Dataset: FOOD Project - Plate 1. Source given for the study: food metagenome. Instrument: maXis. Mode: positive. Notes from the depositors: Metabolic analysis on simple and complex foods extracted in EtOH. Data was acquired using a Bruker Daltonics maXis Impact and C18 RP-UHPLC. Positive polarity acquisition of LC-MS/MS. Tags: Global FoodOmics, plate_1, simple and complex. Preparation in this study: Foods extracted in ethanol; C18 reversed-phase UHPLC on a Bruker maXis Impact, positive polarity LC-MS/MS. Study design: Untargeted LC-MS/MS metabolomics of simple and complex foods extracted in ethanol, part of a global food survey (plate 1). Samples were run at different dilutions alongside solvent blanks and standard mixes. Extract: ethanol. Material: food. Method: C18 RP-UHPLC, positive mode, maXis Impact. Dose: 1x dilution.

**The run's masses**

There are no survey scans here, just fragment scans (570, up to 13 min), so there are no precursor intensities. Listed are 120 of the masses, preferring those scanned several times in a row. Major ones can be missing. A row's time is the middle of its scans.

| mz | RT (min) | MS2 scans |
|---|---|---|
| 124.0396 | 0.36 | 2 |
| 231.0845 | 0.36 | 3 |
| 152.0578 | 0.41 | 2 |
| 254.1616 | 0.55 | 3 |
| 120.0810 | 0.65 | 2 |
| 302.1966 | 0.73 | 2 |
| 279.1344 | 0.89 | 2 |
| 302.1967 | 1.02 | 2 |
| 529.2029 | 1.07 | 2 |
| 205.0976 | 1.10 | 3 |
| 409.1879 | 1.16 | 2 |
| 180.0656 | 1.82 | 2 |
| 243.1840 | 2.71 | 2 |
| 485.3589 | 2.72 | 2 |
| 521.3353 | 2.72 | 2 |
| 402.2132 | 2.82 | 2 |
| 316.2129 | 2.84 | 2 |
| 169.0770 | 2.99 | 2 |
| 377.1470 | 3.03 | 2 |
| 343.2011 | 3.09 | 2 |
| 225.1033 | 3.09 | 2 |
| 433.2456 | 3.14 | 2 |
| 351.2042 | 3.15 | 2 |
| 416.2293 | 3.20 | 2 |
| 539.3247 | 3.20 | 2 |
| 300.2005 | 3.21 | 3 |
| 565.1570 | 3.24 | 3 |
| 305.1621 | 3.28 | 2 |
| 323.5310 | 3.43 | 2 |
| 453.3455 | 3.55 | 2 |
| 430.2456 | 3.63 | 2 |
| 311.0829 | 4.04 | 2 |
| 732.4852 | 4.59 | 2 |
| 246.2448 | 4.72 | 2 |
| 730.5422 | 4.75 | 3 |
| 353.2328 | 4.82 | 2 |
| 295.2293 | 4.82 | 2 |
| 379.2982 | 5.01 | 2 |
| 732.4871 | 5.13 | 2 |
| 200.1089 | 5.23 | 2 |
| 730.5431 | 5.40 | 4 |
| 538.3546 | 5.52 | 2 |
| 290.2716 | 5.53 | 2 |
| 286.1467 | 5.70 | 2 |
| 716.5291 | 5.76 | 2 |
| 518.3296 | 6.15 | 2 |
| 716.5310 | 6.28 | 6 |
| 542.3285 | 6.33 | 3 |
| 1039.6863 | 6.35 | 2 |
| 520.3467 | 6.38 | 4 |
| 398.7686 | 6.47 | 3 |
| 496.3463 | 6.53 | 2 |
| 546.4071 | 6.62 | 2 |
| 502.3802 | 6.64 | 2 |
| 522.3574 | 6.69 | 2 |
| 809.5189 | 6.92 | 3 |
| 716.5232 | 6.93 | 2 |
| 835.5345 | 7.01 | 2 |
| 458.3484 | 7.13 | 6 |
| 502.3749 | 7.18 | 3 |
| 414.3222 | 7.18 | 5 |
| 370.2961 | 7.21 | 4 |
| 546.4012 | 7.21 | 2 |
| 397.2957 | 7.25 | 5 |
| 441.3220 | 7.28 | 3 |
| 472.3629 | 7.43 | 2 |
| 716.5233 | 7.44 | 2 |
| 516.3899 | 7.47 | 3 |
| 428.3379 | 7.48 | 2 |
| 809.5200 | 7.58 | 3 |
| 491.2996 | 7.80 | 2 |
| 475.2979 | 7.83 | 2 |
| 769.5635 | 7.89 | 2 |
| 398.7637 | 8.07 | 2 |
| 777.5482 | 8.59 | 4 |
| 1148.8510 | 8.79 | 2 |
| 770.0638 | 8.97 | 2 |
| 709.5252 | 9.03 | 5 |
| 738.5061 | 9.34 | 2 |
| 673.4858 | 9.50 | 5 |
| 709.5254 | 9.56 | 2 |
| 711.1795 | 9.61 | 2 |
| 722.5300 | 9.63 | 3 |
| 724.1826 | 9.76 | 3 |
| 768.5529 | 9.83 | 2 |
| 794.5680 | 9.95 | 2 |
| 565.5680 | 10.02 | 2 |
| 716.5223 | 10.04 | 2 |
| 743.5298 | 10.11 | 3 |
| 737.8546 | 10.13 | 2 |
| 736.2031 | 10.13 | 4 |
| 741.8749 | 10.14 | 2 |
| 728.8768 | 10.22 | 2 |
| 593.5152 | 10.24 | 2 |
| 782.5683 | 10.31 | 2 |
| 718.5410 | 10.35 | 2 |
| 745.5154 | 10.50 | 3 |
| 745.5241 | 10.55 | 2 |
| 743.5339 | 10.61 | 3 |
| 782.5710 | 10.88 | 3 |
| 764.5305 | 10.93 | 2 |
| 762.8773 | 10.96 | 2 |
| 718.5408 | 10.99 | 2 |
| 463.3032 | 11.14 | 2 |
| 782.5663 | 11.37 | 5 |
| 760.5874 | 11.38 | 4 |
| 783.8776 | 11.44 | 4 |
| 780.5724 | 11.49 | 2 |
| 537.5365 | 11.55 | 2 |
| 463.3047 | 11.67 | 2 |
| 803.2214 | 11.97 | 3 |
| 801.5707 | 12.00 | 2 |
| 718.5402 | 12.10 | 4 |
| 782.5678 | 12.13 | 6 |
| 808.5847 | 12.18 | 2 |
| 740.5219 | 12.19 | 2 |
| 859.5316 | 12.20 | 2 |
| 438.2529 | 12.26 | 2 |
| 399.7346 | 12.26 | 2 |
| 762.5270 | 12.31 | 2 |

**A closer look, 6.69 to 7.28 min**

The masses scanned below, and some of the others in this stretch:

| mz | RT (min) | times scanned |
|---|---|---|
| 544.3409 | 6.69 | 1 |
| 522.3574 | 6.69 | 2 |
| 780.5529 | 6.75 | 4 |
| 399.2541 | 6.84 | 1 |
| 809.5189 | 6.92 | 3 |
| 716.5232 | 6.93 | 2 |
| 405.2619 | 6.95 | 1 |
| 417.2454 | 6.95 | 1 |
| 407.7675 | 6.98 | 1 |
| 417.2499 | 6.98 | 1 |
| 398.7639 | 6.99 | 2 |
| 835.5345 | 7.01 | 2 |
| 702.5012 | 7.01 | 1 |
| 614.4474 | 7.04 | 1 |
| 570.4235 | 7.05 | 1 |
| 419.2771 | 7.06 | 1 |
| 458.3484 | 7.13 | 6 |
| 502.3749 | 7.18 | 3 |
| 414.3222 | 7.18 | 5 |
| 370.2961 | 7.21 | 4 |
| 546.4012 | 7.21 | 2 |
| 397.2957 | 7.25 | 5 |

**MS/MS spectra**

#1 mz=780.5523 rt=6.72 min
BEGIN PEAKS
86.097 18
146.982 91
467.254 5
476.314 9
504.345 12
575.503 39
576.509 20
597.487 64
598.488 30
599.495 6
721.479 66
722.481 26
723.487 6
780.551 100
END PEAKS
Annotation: Mass differences fit C3H9N to 721.479. Assigned product ions: 721.479 C39H71NaO8P+, 146.982 C2H5NaO4P+, 86.097 C5H12N+. C42H80NNaO8P+; most likely C42H80NO8P as [M+Na]+. No structure assigned. Class: Glycerophospholipids.

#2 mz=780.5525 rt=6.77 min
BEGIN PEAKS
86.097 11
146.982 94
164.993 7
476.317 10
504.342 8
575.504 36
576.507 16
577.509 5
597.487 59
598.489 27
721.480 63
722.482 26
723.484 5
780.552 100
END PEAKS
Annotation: Mass differences fit C3H9N to 721.480. C42H80NNaO8P+; most likely C42H80NO8P as [M+Na]+. No structure assigned. Class: Glycerophospholipids.

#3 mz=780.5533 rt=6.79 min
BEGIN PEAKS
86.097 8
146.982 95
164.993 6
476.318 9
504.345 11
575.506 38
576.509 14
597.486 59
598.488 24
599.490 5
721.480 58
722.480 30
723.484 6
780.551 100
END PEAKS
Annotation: Mass differences fit C3H9N to 721.480. Fragments: 722.480 C38H70NNaO8P+, 721.480 C39H71NaO8P+, 146.982 C2H5NaO4P+, 86.097 C5H12N+. C42H80NNaO8P+; most likely C42H80NO8P as [M+Na]+. No structure assigned.

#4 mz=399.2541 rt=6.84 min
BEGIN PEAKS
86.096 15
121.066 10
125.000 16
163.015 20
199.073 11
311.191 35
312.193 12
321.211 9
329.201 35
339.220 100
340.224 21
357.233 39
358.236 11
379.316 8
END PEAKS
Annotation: Fragments with one fitting formula: 121.066 C8H9O+, 86.096 C5H12N+.

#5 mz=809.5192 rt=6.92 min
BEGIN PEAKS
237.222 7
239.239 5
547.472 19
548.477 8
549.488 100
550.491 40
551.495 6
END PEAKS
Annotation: Assigned ions: 549.488 C35H65O4+, 547.472 C35H63O4+, 239.239 C16H31O+, 237.222 C16H29O+. C41H78O13P+; most likely C41H77O13P as [M+H]+. No structure assigned.

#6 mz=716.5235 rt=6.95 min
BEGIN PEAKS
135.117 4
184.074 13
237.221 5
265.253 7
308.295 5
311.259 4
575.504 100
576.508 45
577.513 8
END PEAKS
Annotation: Fragments: 575.504 C37H67O4+, 308.295 C20H38NO+, 265.253 C18H33O+, 237.221 C16H29O+, 184.074 C5H15NO4P+, 135.117 C10H15+. Composition C39H75NO8P+; not identified further. Class: Glycerophospholipids.

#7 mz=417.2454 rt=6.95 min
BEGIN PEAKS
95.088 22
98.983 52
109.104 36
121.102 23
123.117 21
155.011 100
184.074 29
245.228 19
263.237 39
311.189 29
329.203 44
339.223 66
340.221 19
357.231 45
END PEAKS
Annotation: Fragments with one fitting formula: 123.117 C9H15+, 121.102 C9H13+.

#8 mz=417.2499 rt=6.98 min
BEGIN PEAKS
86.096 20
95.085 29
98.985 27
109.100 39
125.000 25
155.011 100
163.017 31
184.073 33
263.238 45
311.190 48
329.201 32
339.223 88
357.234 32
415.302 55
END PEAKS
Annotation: Fragments with one fitting formula: 86.096 C5H12N+.

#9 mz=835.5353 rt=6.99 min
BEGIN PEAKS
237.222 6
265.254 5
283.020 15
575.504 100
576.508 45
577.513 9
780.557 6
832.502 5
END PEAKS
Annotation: Fragments: 575.504 C37H67O4+, 237.222 C16H29O+. C43H80O13P+; most likely C43H79O13P as [M+H]+. No structure assigned.

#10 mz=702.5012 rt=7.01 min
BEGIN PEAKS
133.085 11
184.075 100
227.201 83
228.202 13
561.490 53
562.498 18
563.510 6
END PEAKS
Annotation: Candidate ion formulas, none certain: C38H74NO6P2+ 0.39.

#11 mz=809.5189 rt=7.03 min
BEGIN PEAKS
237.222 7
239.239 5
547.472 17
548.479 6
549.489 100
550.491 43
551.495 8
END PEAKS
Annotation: Peaks explained: 549.489 C35H65O4+, 547.472 C35H63O4+, 237.222 C16H29O+. C41H78O13P+; most likely C41H77O13P as [M+H]+. No structure assigned.

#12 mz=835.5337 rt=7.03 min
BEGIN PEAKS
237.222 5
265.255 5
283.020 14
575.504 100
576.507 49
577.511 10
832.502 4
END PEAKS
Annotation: Fragments: 575.504 C37H67O4+, 283.020 C8H12O9P+. C43H80O13P+; most likely C43H79O13P as [M+H]+. No structure assigned. Class: Glycerophospholipids.

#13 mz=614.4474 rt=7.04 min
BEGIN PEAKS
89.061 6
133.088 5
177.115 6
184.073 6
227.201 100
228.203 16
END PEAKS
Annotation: Fragment formulas: 227.201 C14H27O2+, 89.061 C4H9O2+. Likely CCCCCCCCCCCC(=O)OCCOCCOCCOCCOCCOCCOCCOCCOCCO or a close isomer (C30H60O11, [M+NH4]+). Class: Fatty Acyls.

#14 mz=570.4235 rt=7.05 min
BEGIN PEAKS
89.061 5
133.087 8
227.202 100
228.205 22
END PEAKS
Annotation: Assigned ions: 227.202 C14H27O2+, 133.087 C6H13O3+. Likely CCCCCCCCCCCC(=O)OCCOCCOCCOCCOCCOCCOCCOCCO or a close isomer (C28H56O10, [M+NH4]+). Class: Fatty Acyls.

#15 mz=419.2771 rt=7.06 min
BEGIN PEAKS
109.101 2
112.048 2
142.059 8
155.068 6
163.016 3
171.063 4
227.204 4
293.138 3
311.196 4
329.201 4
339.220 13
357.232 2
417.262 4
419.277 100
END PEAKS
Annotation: Fragments with one fitting formula: 109.101 C8H13+.

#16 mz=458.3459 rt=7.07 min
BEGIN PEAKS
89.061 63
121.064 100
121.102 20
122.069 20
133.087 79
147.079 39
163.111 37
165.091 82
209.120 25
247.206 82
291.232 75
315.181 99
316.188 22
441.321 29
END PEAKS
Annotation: Assigned ions: 441.321 C25H45O6+, 315.181 C16H27O6+, 247.206 C17H27O+, 165.091 C10H13O2+, 121.102 C9H13+, 121.064 C8H9O+. Composition C25H48NO6+; not identified further. Class: Benzene and substituted derivatives.

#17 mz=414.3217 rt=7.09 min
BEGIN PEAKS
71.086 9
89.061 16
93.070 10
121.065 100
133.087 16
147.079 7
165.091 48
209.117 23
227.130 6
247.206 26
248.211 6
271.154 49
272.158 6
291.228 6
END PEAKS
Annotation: Assigned ions: 271.154 C14H23O5+, 121.065 C8H9O+. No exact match. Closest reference: MG 18:3 ([M+NH4]+ 370.2952), shifted by +44.0262 (+C2H4O). So [M+NH4]+ of C23H40O5. The link is tentative.

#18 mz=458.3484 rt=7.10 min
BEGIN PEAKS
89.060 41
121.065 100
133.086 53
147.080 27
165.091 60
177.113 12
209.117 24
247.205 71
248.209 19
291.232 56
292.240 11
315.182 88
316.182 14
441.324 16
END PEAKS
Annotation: Assigned ions: 315.182 C16H27O6+, 121.065 C8H9O+. C25H48NO6+; most likely C25H44O6 as [M+NH4]+. No structure assigned.
Chance of each structure for C25H44O6 [M+NH4]+: CCCCCCC(C)(C)c1ccc(OCCOCCOCCOCCOCCO)cc1: 43% | CCCCCCCCCc1ccc(OCCOCCOCCOCCOCCO)cc1: 11% | CCCCCC(C)(CC)c1ccc(OCCOCCOCCOCCOCCO)cc1: 4% | CCC(C)CCC(CC)c1ccc(OCCOCCOCCOCCOCCO)cc1: 4% | something else: 38%

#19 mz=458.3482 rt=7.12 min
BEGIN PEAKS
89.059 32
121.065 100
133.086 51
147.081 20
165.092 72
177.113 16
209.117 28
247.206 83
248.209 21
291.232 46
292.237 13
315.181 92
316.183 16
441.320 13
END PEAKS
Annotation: Assigned product ions: 315.181 C16H27O6+, 121.065 C8H9O+. C25H48NO6+; most likely C25H44O6 as [M+NH4]+. No structure assigned. Class: Benzene and substituted derivatives.
Chance of each structure for C25H44O6 [M+NH4]+: CCCCCCC(C)(C)c1ccc(OCCOCCOCCOCCOCCO)cc1: 43% | CCCCCCCCCc1ccc(OCCOCCOCCOCCOCCO)cc1: 11% | CCCCCC(C)(CC)c1ccc(OCCOCCOCCOCCOCCO)cc1: 4% | CCC(C)CCC(CC)c1ccc(OCCOCCOCCOCCOCCO)cc1: 4% | something else: 38%

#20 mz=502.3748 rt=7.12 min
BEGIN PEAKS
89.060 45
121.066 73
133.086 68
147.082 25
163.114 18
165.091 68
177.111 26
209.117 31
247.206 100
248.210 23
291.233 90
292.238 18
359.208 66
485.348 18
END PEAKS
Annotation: Mass differences fit NH3 to 485.348. Fragment formulas: 247.206 C17H27O+, 121.066 C8H9O+. Tentatively CCCCCCCCCc1ccc(OCCOCCOCCOCCOCCOCCO)cc1 or a related isomer (C27H48O7, [M+NH4]+). Class: Benzene and substituted derivatives.
Chance of each structure for C27H48O7 [M+NH4]+: CCCCCCCCCc1ccc(OCCOCCOCCOCCOCCOCCO)cc1: 37% | CCCCCCC(C)(C)c1ccc(OCCOCCOCCOCCOCCOCCO)cc1: 29% | CCC(C)CCC(CC)c1ccc(OCCOCCOCCOCCOCCOCCO)cc1: 4% | something else: 30%

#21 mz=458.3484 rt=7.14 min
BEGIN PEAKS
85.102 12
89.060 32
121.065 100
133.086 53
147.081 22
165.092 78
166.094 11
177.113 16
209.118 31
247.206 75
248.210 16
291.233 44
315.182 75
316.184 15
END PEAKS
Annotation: Assigned ions: 315.182 C16H27O6+, 247.206 C17H27O+, 165.092 C10H13O2+, 121.065 C8H9O+. C25H48NO6+; most likely C25H44O6 as [M+NH4]+. No structure assigned.
Chance of each structure for C25H44O6 [M+NH4]+: CCCCCCC(C)(C)c1ccc(OCCOCCOCCOCCOCCO)cc1: 43% | CCCCCCCCCc1ccc(OCCOCCOCCOCCOCCO)cc1: 11% | CCCCCC(C)(CC)c1ccc(OCCOCCOCCOCCOCCO)cc1: 4% | CCC(C)CCC(CC)c1ccc(OCCOCCOCCOCCOCCO)cc1: 4% | something else: 38%

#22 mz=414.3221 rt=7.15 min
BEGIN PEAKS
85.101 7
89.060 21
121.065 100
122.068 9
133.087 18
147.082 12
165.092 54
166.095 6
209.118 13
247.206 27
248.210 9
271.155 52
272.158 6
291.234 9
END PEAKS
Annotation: Assigned product ions: 271.155 C14H23O5+, 209.118 C12H17O3+, 165.092 C10H13O2+, 147.082 C10H11O+, 121.065 C8H9O+, 85.101 C6H13+. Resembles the [M+NH4]+ spectrum of MG 18:3 (m/z 370.2952); the precursor differs by +C2H4O. So [M+NH4]+ of C23H40O5. Treat the relationship as a lead only.

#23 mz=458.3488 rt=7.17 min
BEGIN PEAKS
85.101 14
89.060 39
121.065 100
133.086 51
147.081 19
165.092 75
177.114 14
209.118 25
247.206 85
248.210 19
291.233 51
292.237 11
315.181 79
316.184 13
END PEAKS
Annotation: Fragments: 315.181 C16H27O6+, 247.206 C17H27O+, 165.092 C10H13O2+, 121.065 C8H9O+. C25H48NO6+; most likely C25H44O6 as [M+NH4]+. No structure assigned.
Chance of each structure for C25H44O6 [M+NH4]+: CCCCCCC(C)(C)c1ccc(OCCOCCOCCOCCOCCO)cc1: 43% | CCCCCCCCCc1ccc(OCCOCCOCCOCCOCCO)cc1: 11% | CCCCCC(C)(CC)c1ccc(OCCOCCOCCOCCOCCO)cc1: 4% | CCC(C)CCC(CC)c1ccc(OCCOCCOCCOCCOCCO)cc1: 4% | something else: 38%

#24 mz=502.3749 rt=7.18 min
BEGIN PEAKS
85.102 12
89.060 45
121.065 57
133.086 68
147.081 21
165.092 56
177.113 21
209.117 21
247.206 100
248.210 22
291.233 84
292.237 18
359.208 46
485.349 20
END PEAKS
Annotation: Mass differences fit NH3 to 485.349. Peaks explained: 247.206 C17H27O+, 121.065 C8H9O+. Tentatively CCCCCCCCCc1ccc(OCCOCCOCCOCCOCCOCCO)cc1 or a related isomer (C27H48O7, [M+NH4]+). Class: Benzene and substituted derivatives.
Chance of each structure for C27H48O7 [M+NH4]+: CCCCCCCCCc1ccc(OCCOCCOCCOCCOCCOCCO)cc1: 37% | CCCCCCC(C)(C)c1ccc(OCCOCCOCCOCCOCCOCCO)cc1: 29% | CCC(C)CCC(CC)c1ccc(OCCOCCOCCOCCOCCOCCO)cc1: 4% | something else: 30%

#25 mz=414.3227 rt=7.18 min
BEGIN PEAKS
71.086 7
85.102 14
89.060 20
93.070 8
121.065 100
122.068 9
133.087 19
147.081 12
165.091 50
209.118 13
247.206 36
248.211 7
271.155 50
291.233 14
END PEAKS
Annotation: Assigned product ions: 165.091 C10H13O2+, 121.065 C8H9O+. C23H44NO5+; most likely C23H40O5 as [M+NH4]+. No structure assigned.

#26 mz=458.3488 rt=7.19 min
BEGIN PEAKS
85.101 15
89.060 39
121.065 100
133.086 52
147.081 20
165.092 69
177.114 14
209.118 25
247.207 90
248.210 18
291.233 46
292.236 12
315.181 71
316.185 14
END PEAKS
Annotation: C25H48NO6+; most likely C25H44O6 as [M+NH4]+. No structure assigned. Class: Benzene and substituted derivatives.
Chance of each structure for C25H44O6 [M+NH4]+: CCCCCCC(C)(C)c1ccc(OCCOCCOCCOCCOCCO)cc1: 43% | CCCCCCCCCc1ccc(OCCOCCOCCOCCOCCO)cc1: 11% | CCCCCC(C)(CC)c1ccc(OCCOCCOCCOCCOCCO)cc1: 4% | CCC(C)CCC(CC)c1ccc(OCCOCCOCCOCCOCCO)cc1: 4% | something else: 38%

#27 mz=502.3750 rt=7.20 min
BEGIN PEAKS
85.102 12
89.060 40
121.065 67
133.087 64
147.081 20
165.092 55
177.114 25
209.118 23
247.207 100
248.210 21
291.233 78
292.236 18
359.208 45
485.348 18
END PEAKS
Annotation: Mass differences fit NH3 to 485.348. Assigned product ions: 247.207 C17H27O+, 121.065 C8H9O+. Tentatively CCCCCCCCCc1ccc(OCCOCCOCCOCCOCCOCCO)cc1 or a related isomer (C27H48O7, [M+NH4]+). Class: Benzene and substituted derivatives.
Chance of each structure for C27H48O7 [M+NH4]+: CCCCCCCCCc1ccc(OCCOCCOCCOCCOCCOCCO)cc1: 37% | CCCCCCC(C)(C)c1ccc(OCCOCCOCCOCCOCCOCCO)cc1: 29% | CCC(C)CCC(CC)c1ccc(OCCOCCOCCOCCOCCOCCO)cc1: 4% | something else: 30%

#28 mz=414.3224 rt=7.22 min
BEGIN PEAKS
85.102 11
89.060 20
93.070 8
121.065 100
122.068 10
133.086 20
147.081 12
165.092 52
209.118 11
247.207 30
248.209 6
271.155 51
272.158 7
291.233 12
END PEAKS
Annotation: Peaks explained: 165.092 C10H13O2+, 121.065 C8H9O+. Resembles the [M+NH4]+ spectrum of MG 18:3 (m/z 370.2952); the precursor differs by +C2H4O. Likely C23H40O5, observed as [M+NH4]+. Treat the relationship as a lead only.

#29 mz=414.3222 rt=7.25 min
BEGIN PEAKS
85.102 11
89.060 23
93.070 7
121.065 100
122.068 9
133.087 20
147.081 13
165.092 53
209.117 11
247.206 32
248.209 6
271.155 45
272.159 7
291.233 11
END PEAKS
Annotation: Assigned ions: 165.092 C10H13O2+, 121.065 C8H9O+. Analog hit: MG 18:3 | [M+NH4]+ | delta +44.0262 | +C2H4O. So [M+NH4]+ of C23H40O5. Treat the relationship as a lead only.

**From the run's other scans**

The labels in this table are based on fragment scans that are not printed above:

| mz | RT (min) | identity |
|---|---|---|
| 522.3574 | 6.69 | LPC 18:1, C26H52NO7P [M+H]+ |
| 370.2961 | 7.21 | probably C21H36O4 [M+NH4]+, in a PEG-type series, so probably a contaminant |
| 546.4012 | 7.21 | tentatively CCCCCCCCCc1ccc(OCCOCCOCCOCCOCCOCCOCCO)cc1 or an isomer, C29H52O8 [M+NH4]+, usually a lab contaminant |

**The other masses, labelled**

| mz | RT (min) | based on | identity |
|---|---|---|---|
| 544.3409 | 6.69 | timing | probably [M+Na]+ of the molecule that gives 522.3574 (LPC 18:1) |
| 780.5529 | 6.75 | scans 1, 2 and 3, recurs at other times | probably C42H80NO8P [M+Na]+ (perhaps background, or a peak's tail) |
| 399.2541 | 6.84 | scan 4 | unassigned |
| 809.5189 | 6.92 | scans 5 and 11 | probably C41H77O13P [M+H]+ |
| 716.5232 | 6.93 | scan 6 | C39H75NO8P+ |
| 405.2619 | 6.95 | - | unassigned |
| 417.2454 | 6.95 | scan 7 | unassigned |
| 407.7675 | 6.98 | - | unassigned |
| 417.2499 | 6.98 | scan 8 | unassigned |
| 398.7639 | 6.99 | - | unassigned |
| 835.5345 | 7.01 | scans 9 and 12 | probably C43H79O13P [M+H]+ |
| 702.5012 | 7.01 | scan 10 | unassigned |
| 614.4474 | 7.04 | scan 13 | likely CCCCCCCCCCCC(=O)OCCOCCOCCOCCOCCOCCOCCOCCOCCO or an isomer, C30H60O11 [M+NH4]+, usually a lab contaminant |
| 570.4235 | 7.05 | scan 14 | likely CCCCCCCCCCCC(=O)OCCOCCOCCOCCOCCOCCOCCOCCO or an isomer, C28H56O10 [M+NH4]+, usually a lab contaminant |
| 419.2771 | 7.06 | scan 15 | unassigned |
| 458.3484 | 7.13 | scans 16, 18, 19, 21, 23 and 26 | probably C25H44O6 [M+NH4]+, in a PEG-type series, so probably a contaminant |
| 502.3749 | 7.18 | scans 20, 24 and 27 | tentatively CCCCCCCCCc1ccc(OCCOCCOCCOCCOCCOCCO)cc1 or an isomer, C27H48O7 [M+NH4]+, usually a lab contaminant |
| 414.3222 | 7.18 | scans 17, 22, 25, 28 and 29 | probably C23H40O5 [M+NH4]+, in a PEG-type series, so probably a contaminant |
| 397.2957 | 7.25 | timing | probably [M+H]+ of the molecule that gives 414.3222 (C23H40O5), in a PEG-type series, so probably a contaminant |

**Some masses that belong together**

- At 6.69 min, 2 masses probably come from one molecule, LPC 18:1 (C26H52NO7P): 522.3574 [M+H]+ and 544.3409 [M+Na]+.
- At 7.18 min, 2 masses probably come from one molecule, C23H40O5, in a PEG-type series, so probably a contaminant: 414.3222 [M+NH4]+ and 397.2957 [M+H]+.